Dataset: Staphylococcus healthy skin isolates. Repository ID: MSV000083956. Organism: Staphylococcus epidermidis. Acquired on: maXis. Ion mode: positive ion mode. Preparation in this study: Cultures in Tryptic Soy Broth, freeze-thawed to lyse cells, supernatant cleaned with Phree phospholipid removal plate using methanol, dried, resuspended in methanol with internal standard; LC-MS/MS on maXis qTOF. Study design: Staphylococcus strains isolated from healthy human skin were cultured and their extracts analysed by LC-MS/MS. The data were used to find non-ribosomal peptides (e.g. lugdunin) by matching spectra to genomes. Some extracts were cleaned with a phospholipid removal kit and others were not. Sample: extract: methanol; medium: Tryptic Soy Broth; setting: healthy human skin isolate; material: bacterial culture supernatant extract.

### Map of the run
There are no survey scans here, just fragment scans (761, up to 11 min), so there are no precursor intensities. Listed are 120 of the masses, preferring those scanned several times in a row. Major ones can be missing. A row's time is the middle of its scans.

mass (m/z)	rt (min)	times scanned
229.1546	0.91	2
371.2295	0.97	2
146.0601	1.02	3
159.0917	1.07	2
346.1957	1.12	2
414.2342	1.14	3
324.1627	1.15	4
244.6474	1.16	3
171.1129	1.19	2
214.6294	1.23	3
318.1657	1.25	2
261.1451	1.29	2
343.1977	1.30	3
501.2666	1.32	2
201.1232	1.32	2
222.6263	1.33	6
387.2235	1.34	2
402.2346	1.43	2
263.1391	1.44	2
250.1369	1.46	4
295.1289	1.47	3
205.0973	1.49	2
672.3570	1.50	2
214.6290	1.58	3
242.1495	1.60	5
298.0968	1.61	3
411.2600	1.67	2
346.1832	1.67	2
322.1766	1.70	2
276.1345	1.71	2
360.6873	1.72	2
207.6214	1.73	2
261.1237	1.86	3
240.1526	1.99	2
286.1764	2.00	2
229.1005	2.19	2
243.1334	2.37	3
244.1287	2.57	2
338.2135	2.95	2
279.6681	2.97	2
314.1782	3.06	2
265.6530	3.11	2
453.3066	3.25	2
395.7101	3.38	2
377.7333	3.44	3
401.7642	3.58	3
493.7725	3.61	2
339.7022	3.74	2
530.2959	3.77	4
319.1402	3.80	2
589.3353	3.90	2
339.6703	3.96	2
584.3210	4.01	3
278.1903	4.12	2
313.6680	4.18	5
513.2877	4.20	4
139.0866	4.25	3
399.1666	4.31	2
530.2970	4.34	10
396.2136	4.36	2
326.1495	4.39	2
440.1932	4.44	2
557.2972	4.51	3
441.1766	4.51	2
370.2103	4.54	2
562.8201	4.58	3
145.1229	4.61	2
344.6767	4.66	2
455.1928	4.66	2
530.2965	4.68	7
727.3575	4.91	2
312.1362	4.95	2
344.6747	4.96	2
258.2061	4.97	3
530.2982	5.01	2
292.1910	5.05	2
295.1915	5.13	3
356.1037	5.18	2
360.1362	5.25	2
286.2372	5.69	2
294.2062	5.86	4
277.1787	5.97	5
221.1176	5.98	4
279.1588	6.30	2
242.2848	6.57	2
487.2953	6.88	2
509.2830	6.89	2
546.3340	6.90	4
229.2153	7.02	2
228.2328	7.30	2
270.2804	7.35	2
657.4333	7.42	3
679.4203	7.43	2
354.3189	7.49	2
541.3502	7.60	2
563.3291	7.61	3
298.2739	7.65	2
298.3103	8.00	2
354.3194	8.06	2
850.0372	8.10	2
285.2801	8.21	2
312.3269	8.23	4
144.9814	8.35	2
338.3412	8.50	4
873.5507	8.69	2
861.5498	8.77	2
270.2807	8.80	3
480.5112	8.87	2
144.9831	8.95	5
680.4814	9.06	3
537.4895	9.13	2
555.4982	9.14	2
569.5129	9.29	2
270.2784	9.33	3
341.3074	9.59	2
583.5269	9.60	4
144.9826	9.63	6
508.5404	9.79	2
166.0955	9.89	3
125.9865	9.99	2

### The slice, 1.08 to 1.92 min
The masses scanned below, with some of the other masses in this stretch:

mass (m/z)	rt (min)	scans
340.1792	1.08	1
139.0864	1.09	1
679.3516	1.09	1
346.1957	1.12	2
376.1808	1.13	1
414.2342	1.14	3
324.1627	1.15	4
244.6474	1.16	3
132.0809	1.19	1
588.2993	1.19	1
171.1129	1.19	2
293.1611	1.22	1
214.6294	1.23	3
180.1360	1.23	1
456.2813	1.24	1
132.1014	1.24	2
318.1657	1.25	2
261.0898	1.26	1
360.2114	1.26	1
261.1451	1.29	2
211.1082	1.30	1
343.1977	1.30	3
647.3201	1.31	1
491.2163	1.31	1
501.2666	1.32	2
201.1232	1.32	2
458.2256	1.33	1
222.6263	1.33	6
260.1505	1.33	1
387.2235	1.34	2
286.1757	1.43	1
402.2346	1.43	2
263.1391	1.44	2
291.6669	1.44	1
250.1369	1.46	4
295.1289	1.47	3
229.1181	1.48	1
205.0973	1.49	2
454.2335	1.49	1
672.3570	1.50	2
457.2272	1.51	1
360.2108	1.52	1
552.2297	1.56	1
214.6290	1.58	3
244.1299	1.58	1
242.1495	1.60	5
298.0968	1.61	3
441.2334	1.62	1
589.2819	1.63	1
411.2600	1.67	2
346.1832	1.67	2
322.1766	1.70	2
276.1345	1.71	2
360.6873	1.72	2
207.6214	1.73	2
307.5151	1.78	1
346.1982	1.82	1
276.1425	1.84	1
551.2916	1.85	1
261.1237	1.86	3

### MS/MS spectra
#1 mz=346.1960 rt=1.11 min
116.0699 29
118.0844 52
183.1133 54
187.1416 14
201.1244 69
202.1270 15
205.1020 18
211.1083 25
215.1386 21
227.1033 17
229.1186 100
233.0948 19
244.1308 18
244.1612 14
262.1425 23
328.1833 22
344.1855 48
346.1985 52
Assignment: [M+H]+ of C15H27N3O6; a weak lead is Glu-Val-Val, CC(C)C(NC(=O)C(NC(=O)C(N)CCC(=O)O)C(C)C)C(=O)O or something close to it.
Possible structures for C15H27N3O6 [M+H]+ (probability):
0.36 Glu-Val-Val, CC(C)C(NC(=O)C(NC(=O)C(N)CCC(=O)O)C(C)C)C(=O)O
0.64 other
Fragment ions:
m/z 346.1985 C15H28N3O6+ (precursor)
m/z 328.1833 C15H26N3O5+ (loss of H2O)
m/z 244.1308 C10H18N3O4+
m/z 229.1186 C10H17N2O4+
m/z 227.1033 C10H15N2O4+
m/z 215.1386 C10H19N2O3+
m/z 211.1083 C10H15N2O3+
m/z 201.1244 C9H17N2O3+
m/z 187.1416 C9H19N2O2+
m/z 183.1133 C9H15N2O2+
m/z 118.0844 C5H12NO2+
m/z 116.0699 C5H10NO2+

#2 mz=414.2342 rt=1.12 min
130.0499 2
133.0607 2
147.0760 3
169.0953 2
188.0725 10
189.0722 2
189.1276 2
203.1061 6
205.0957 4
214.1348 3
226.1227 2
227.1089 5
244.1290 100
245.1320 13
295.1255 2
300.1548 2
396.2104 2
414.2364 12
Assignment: Ion C18H32N5O6+, likely [M+H]+ of C18H31N5O6; structure open. Likely class: Polypeptides.
Possible structures for C18H31N5O6 [M+H]+ (probability):
0.06 CC(N)C(=O)NC(C(=O)N1CCCC1C(=O)NC(CCC(N)=O)C(=O)O)C(C)C (in silico)
0.06 CCC(C)C(NC(=O)CN)C(=O)N1CCCC1C(=O)NC(CCC(N)=O)C(=O)O (in silico)
0.04 CC(C)CC(NC(=O)CN)C(=O)N1CCCC1C(=O)NC(CCC(N)=O)C(=O)O (in silico)
0.84 other
Fragment ions:
m/z 414.2364 C18H32N5O6+ (precursor)
m/z 244.1290 C10H18N3O4+
m/z 227.1089 C15H15O2+
m/z 205.0957 C11H13N2O2+
m/z 203.1061 C13H15O2+
m/z 188.0725 C11H10NO2+

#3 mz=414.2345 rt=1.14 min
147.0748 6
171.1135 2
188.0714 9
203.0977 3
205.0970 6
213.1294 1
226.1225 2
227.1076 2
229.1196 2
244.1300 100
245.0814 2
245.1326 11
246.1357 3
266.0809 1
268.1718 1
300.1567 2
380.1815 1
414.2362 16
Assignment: Ion C18H32N5O6+, likely [M+H]+ of C18H31N5O6; structure open. Likely class: Polypeptides.
Possible structures for C18H31N5O6 [M+H]+ (probability):
0.06 CC(N)C(=O)NC(C(=O)N1CCCC1C(=O)NC(CCC(N)=O)C(=O)O)C(C)C (in silico)
0.06 CCC(C)C(NC(=O)CN)C(=O)N1CCCC1C(=O)NC(CCC(N)=O)C(=O)O (in silico)
0.04 CC(C)CC(NC(=O)CN)C(=O)N1CCCC1C(=O)NC(CCC(N)=O)C(=O)O (in silico)
0.84 other
Fragment ions:
m/z 414.2362 C18H32N5O6+ (precursor)
m/z 205.0970 C11H13N2O2+
m/z 188.0714 C11H10NO2+

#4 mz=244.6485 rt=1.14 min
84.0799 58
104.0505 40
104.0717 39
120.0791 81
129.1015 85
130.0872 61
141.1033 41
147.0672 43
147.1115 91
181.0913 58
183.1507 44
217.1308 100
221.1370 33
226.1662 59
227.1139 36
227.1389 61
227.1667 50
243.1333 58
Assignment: No annotation.

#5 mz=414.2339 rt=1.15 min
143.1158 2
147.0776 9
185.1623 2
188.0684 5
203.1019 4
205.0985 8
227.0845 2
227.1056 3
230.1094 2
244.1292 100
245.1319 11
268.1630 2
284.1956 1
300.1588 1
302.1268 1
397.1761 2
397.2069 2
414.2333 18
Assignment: Ion C18H32N5O6+, likely [M+H]+ of C18H31N5O6; structure open. Likely class: Polypeptides.
Possible structures for C18H31N5O6 [M+H]+ (probability):
0.06 CC(N)C(=O)NC(C(=O)N1CCCC1C(=O)NC(CCC(N)=O)C(=O)O)C(C)C (in silico)
0.06 CCC(C)C(NC(=O)CN)C(=O)N1CCCC1C(=O)NC(CCC(N)=O)C(=O)O (in silico)
0.04 CC(C)CC(NC(=O)CN)C(=O)N1CCCC1C(=O)NC(CCC(N)=O)C(=O)O (in silico)
0.84 other
Fragment ions:
m/z 414.2333 C18H32N5O6+ (precursor)
m/z 244.1292 C10H18N3O4+
m/z 147.0776 C5H11N2O3+

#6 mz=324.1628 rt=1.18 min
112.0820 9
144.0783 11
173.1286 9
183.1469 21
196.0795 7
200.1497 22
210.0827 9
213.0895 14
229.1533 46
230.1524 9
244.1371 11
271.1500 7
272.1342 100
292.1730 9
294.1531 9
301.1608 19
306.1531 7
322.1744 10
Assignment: Precursor loses C2H8NO4P to 183.1469.

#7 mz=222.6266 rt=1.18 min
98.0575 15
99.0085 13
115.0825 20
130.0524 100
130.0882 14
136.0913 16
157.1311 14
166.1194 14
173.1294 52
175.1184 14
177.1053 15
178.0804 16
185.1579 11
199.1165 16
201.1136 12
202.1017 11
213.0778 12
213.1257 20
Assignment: No confident match or formula.

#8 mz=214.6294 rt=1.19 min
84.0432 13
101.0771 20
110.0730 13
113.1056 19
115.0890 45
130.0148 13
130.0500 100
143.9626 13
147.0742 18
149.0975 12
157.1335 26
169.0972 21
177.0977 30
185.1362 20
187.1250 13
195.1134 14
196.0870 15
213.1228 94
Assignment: No annotation.

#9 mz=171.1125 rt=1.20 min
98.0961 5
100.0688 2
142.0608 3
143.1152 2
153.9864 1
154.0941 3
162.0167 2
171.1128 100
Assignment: Ion formula probably C8H15N2O2+.

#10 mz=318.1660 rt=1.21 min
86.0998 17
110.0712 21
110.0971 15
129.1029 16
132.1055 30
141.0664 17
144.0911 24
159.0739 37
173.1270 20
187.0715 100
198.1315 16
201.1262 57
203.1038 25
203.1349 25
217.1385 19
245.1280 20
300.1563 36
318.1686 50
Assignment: Ion formula probably C13H24N3O6+. A better scan would help confirm this.
Possible structures for C13H23N3O6 [M+H]+ (probability):
0.11 Glu-Gly-Ile, CCC(C)C(NC(=O)CNC(=O)C(N)CCC(=O)O)C(=O)O
0.03 Glu-Gly-Leu, CC(C)CC(NC(=O)CNC(=O)C(N)CCC(=O)O)C(=O)O
0.86 other
Fragment ions:
m/z 318.1686 C13H24N3O6+ (precursor)
m/z 300.1563 C13H22N3O5+ (loss of H2O)
m/z 203.1038 C8H15N2O4+
m/z 187.0715 C7H11N2O4+
m/z 173.1270 C8H17N2O2+
m/z 141.0664 C6H9N2O2+
m/z 129.1029 C6H13N2O+
m/z 110.0971 C7H12N+
m/z 110.0712 C5H8N3+

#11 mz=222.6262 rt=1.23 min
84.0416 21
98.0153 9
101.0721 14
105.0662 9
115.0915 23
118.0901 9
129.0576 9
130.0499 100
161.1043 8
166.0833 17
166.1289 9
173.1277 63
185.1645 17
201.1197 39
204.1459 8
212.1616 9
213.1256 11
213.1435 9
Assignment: No annotation.

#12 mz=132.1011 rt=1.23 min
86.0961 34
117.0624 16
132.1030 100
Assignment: Ion C6H14NO2+, likely [M+H]+ of C6H13NO2; structure open. Likely class: Carboxylic acids and derivatives. A better scan would help confirm this.
Fragment ions:
m/z 132.1030 C6H14NO2+ (precursor)
m/z 86.0961 C5H12N+ (loss of CH2O2)

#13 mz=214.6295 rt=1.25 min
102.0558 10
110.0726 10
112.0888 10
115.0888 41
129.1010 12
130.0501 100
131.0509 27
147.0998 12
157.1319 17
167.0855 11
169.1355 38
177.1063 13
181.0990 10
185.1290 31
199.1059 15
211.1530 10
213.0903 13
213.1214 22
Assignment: Unassigned.

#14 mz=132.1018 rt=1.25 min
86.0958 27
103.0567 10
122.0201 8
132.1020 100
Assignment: The ion is C6H14NO2+. Likely class: Carboxylic acids and derivatives. Possibly formed in the source.
Fragment ions:
m/z 132.1020 C6H14NO2+ (precursor)
m/z 86.0958 C5H12N+ (loss of CH2O2)

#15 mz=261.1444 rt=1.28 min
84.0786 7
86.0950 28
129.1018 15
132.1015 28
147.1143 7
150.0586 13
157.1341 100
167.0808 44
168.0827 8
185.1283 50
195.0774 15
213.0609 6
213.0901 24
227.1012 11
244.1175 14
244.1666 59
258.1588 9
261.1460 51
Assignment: Ion C11H21N2O5+, likely [M+H]+ of C11H20N2O5; structure open. Likely class: Carboxylic acids and derivatives.
Fragment ions:
m/z 261.1460 C11H21N2O5+ (precursor)
m/z 244.1175 C11H18NO5+ (loss of NH3)
m/z 227.1012 C10H15N2O4+
m/z 195.0774 C9H11N2O3+
m/z 185.1283 C9H17N2O2+ (loss of C2H4O3)
m/z 167.0808 C8H11N2O2+
m/z 157.1341 C8H17N2O+
m/z 147.1143 C6H15N2O2+
m/z 132.1015 C6H14NO2+
m/z 129.1018 C6H13N2O+
m/z 86.0950 C5H12N+

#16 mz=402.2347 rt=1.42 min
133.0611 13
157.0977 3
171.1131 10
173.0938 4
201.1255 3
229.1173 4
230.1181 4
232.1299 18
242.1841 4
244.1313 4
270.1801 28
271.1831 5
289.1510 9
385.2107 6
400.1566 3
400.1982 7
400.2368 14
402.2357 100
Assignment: Ion C17H32N5O6+, likely [M+H]+ of C17H31N5O6; structure open. Likely class: Polypeptides.
Fragment ions:
m/z 402.2357 C17H32N5O6+ (precursor)
m/z 385.2107 C17H29N4O6+ (loss of NH3)
m/z 270.1801 C13H24N3O3+
m/z 242.1841 C12H24N3O2+
m/z 232.1299 C9H18N3O4+
m/z 230.1181 C14H16NO2+
m/z 229.1173 C10H17N2O4+
m/z 171.1131 C8H15N2O2+
m/z 157.0977 C7H13N2O2+
m/z 133.0611 C4H9N2O3+

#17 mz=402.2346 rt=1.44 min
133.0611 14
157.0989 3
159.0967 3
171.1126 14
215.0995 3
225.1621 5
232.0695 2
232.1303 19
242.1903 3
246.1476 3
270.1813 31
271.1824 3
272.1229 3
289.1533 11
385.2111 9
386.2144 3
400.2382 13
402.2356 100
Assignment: Ion C17H32N5O6+, likely [M+H]+ of C17H31N5O6; structure open. Likely class: Polypeptides.
Possible structures for C17H31N5O6 [M+H]+ (probability):
0.07 CCC(C)C(N)C(=O)NCC(=O)NC(C(=O)NC(CC(N)=O)C(=O)O)C(C)C (in silico)
0.05 CC(C)CC(N)C(=O)NCC(=O)NC(C(=O)NC(CC(N)=O)C(=O)O)C(C)C (in silico)
0.88 other
Fragment ions:
m/z 402.2356 C17H32N5O6+ (precursor)
m/z 385.2111 C17H29N4O6+ (loss of NH3)
m/z 272.1229 C11H18N3O5+
m/z 270.1813 C13H24N3O3+
m/z 246.1476 C15H20NO2+
m/z 232.0695 C6H10N5O5+
m/z 215.0995 C4H15N4O6+
m/z 171.1126 C8H15N2O2+
m/z 133.0611 C4H9N2O3+

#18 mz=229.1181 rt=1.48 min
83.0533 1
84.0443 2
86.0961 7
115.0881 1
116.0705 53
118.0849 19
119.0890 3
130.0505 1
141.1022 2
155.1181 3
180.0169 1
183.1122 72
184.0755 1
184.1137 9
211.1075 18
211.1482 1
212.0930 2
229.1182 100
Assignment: The ion is C10H17N2O4+. Likely class: Carboxylic acids and derivatives.
Fragment ions:
m/z 229.1182 C10H17N2O4+ (precursor)
m/z 211.1075 C10H15N2O3+ (loss of H2O)
m/z 183.1122 C9H15N2O2+ (loss of CH2O2)
m/z 155.1181 C8H15N2O+ (loss of C2H2O3)
m/z 118.0849 C5H12NO2+
m/z 116.0705 C5H10NO2+
m/z 86.0961 C5H12N+

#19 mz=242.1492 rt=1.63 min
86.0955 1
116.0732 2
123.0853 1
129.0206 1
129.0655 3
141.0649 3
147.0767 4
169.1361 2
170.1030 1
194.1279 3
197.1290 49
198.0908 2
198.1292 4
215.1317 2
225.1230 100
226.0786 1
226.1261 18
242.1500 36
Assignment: Likely CC(C)CC1NC(=O)C(CCC(N)=O)NC1=O or a close isomer (C11H19N3O3, [M+H]+). Likely class: Carboxylic acids and derivatives.
Fragment ions:
m/z 242.1500 C11H20N3O3+ (precursor)
m/z 225.1230 C11H17N2O3+ (loss of NH3)
m/z 197.1290 C10H17N2O2+ (loss of CH3NO)

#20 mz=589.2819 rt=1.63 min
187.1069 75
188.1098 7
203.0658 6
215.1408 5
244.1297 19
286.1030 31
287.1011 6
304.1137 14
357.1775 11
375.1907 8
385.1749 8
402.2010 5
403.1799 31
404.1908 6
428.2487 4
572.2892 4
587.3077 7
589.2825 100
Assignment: Ion formula probably C24H41N6O11+.
Fragment ions:
m/z 589.2825 C24H41N6O11+ (precursor)
m/z 286.1030 C11H16N3O6+
m/z 244.1297 C10H18N3O4+
m/z 187.1069 C8H15N2O3+

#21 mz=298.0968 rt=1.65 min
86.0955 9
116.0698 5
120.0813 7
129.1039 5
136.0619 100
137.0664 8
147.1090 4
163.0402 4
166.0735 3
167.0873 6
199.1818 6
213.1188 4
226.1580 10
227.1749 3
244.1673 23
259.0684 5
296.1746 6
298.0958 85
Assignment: [M+H]+ of C11H15N5O3S; best candidate, uncertain: 5'-methylthioadenosine, CSCC1OC(n2cnc3c(N)ncnc32)C(O)C1O. Likely class: 5'-deoxyribonucleosides.
Possible structures for C11H15N5O3S [M+H]+ (probability):
0.57 5'-methylthioadenosine, CSCC1OC(n2cnc3c(N)ncnc32)C(O)C1O
0.08 CSC1C(O)C(CO)OC1n1cnc2c(N)ncnc21
0.35 other
Fragment ions:
m/z 298.0958 C11H16N5O3S+ (precursor)
m/z 136.0619 C5H6N5+
m/z 129.1039 C6H13N2O+
m/z 120.0813 C8H10N+
m/z 116.0698 C5H10NO2+
m/z 86.0955 C5H12N+

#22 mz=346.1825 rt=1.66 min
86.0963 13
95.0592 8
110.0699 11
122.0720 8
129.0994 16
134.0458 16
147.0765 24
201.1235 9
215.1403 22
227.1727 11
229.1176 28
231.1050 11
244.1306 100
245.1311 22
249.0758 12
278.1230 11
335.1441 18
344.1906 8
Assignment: Precursor loses C5H8 to 278.1230. Fragments with one fitting formula: 86.0963 C5H12N+.

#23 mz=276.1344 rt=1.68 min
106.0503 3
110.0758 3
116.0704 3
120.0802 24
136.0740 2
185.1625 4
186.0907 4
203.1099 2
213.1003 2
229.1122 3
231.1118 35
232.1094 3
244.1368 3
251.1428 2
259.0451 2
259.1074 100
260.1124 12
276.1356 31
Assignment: [M+H]+ of C14H17N3O3; a weak lead is Cyclo(S-Phe-S-Gln), NC(=O)CCC1NC(=O)C(Cc2ccccc2)NC1=O or something close to it. Likely class: Carboxylic acids and derivatives.
Fragment ions:
m/z 276.1356 C14H18N3O3+ (precursor)
m/z 259.1074 C14H15N2O3+ (loss of NH3)
m/z 231.1118 C13H15N2O2+ (loss of CH3NO)
m/z 186.0907 C12H12NO+ (loss of C2H6N2O2)
m/z 120.0802 C8H10N+

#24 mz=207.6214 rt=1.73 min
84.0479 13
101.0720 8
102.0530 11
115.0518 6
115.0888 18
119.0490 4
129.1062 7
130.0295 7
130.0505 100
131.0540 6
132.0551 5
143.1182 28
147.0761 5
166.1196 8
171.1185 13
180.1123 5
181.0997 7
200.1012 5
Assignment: No confident match or formula.

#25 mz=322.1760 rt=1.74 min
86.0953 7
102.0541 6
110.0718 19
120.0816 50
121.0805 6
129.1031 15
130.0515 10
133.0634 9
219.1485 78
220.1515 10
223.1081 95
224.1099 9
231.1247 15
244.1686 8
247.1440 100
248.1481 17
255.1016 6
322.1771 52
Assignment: Likely Val-Phe-Gly, CC(C)C(N)C(=O)NC(Cc1ccccc1)C(=O)NCC(=O)O or a close isomer (C16H23N3O4, [M+H]+). Likely class: Polypeptides.
Fragment ions:
m/z 322.1771 C16H24N3O4+ (precursor)
m/z 247.1440 C14H19N2O2+ (loss of C2H5NO2)
m/z 223.1081 C11H15N2O3+ (loss of C5H9NO)
m/z 219.1485 C13H19N2O+
m/z 129.1031 C6H13N2O+
m/z 120.0816 C8H10N+
m/z 110.0718 C5H8N3+
m/z 102.0541 C4H8NO2+
m/z 86.0953 C5H12N+

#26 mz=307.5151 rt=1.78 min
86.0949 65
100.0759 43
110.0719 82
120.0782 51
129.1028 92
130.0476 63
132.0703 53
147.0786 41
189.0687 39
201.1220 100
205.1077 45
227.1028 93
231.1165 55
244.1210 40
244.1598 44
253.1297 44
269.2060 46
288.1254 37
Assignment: Fragments with one fitting formula: 86.0949 C5H12N+. Commonly read as 86.0949 (leucine or isoleucine immonium), though other structures fit.

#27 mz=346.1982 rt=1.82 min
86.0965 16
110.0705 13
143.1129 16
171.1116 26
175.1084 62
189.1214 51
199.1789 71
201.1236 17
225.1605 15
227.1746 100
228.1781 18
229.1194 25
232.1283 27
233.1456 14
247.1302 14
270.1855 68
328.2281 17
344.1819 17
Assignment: Ion C15H28N3O6+, likely [M+H]+ of C15H27N3O6; structure open. A better scan would help confirm this.
Possible structures for C15H27N3O6 [M+H]+ (probability):
0.04 Glu-Val-Val, CC(C)C(NC(=O)C(NC(=O)C(N)CCC(=O)O)C(C)C)C(=O)O
0.04 Asp-Ile-Val, CCC(C)C(NC(=O)C(N)CC(=O)O)C(=O)NC(C(=O)O)C(C)C
0.04 Val-Glu-Val, CC(C)C(N)C(=O)NC(CCC(=O)O)C(=O)NC(C(=O)O)C(C)C
0.88 other
Fragment ions:
m/z 247.1302 C10H19N2O5+ (loss of C5H9NO)
m/z 232.1283 C9H18N3O4+
m/z 229.1194 C10H17N2O4+
m/z 227.1746 C12H23N2O2+
m/z 225.1605 C12H21N2O2+
m/z 201.1236 C9H17N2O3+
m/z 199.1789 C11H23N2O+
m/z 189.1214 C8H17N2O3+
m/z 175.1084 C7H15N2O3+
m/z 171.1116 C8H15N2O2+
m/z 110.0705 C5H8N3+
m/z 86.0965 C5H12N+

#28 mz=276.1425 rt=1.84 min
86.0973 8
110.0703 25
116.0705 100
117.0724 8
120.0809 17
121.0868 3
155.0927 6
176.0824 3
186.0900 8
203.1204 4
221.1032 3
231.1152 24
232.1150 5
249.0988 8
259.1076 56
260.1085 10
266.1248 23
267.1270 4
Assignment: Fragments with one fitting formula: 116.0705 C5H10NO2+, 86.0973 C5H12N+. Tentative formulas, best first: C12H22NO6+ 0.32.

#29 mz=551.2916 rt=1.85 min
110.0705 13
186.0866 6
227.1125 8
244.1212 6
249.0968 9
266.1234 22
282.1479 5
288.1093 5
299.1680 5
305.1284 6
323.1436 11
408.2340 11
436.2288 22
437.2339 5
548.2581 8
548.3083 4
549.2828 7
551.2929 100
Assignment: Ion C24H39N8O7+, likely [M+H]+ of C24H38N8O7; structure open. A better scan would help confirm this.
Possible structures for C24H38N8O7 [M+H]+ (probability):
0.07 CCC(C)C(NC(=O)CNC(=O)C(CCC(N)=O)NC(=O)C(N)Cc1cnc[nH]1)C(=O)N1CCCC1C(=O)O (in silico)
0.03 CC(C)CC(NC(=O)CNC(=O)C(CCC(N)=O)NC(=O)C(N)Cc1cnc[nH]1)C(=O)N1CCCC1C(=O)O (in silico)
0.90 other
Fragment ions:
m/z 551.2929 C24H39N8O7+ (precursor)
m/z 305.1284 C8H17N8O5+
m/z 244.1212 C12H14N5O+
m/z 186.0866 C7H12N3O3+
m/z 110.0705 C5H8N3+

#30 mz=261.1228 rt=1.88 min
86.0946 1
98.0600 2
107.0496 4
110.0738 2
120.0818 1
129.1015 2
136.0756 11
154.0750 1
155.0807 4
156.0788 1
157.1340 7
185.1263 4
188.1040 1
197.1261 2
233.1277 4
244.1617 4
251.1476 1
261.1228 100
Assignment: Likely cyclo(tyrosyl-prolyl), O=C1NC(Cc2ccc(O)cc2)C(=O)N2CCCC12 or a close isomer (C14H16N2O3, [M+H]+). Likely class: Carboxylic acids and derivatives.
Fragment ions:
m/z 261.1228 C14H17N2O3+ (precursor)
m/z 233.1277 C13H17N2O2+ (loss of CO)
m/z 156.0788 C11H10N+
m/z 155.0807 C7H11N2O2+
m/z 136.0756 C8H10NO+
m/z 129.1015 C6H13N2O+
m/z 120.0818 C8H10N+
m/z 107.0496 C7H7O+
m/z 98.0600 C5H8NO+
m/z 86.0946 C5H12N+

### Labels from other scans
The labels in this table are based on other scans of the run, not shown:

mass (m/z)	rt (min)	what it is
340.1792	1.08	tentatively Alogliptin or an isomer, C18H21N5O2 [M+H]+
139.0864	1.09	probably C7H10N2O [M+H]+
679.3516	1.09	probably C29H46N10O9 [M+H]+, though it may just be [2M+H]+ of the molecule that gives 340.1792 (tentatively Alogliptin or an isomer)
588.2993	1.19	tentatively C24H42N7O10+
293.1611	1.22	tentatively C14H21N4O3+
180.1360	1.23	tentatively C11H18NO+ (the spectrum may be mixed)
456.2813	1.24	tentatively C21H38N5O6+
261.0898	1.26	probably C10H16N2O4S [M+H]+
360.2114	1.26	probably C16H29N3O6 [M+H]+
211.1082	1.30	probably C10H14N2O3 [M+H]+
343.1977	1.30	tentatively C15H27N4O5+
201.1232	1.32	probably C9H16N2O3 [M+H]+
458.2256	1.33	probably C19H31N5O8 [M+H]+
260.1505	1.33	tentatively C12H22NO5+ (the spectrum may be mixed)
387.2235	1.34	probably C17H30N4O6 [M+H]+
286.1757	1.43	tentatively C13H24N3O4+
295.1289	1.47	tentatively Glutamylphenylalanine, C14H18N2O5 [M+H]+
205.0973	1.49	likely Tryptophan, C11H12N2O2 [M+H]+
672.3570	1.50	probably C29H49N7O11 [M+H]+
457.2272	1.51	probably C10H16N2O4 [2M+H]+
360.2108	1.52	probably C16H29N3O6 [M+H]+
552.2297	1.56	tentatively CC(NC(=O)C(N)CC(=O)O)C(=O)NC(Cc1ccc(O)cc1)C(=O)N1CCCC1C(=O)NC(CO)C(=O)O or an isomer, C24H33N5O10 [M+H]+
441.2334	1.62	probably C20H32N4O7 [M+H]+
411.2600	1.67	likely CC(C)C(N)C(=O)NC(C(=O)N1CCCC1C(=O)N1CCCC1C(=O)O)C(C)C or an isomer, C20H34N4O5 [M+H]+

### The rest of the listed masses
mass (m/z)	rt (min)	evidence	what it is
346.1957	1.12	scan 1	tentatively Glu-Val-Val or an isomer, C15H27N3O6 [M+H]+
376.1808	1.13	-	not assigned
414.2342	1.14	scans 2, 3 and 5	probably C18H31N5O6 [M+H]+
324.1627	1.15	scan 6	not assigned
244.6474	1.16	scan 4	not assigned
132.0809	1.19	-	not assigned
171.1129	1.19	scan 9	tentatively C8H15N2O2+
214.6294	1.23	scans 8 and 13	not assigned
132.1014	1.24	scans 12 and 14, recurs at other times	probably C6H13NO2 [M+H]+ (perhaps background, or a peak's tail)
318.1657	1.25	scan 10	tentatively C13H24N3O6+
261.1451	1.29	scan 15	probably C11H20N2O5 [M+H]+
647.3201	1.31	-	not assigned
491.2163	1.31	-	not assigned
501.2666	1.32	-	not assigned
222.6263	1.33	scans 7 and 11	not assigned
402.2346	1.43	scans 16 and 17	probably C17H31N5O6 [M+H]+
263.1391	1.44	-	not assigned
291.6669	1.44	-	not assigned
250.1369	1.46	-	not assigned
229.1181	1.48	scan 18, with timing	probably [M+H]+ of the molecule that gives 457.2272 (C10H16N2O4)
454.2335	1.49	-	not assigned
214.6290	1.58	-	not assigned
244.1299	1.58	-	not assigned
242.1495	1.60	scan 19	likely CC(C)CC1NC(=O)C(CCC(N)=O)NC1=O or an isomer, C11H19N3O3 [M+H]+
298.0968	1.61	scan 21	tentatively 5'-methylthioadenosine, C11H15N5O3S [M+H]+
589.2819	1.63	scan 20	tentatively C24H41N6O11+
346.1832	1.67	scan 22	not assigned
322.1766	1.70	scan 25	likely Val-Phe-Gly or an isomer, C16H23N3O4 [M+H]+
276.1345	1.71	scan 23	tentatively Cyclo(S-Phe-S-Gln) or an isomer, C14H17N3O3 [M+H]+
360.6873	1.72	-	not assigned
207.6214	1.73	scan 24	not assigned
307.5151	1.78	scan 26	not assigned
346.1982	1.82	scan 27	probably C15H27N3O6 [M+H]+
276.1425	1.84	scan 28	not assigned
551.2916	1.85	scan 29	probably C24H38N8O7 [M+H]+
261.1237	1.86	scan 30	likely cyclo(tyrosyl-prolyl) or an isomer, C14H16N2O3 [M+H]+

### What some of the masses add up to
- At 1.51 min, 2 masses probably come from one molecule, C10H16N2O4: 457.2272 [2M+H]+ and 229.1181 [M+H]+.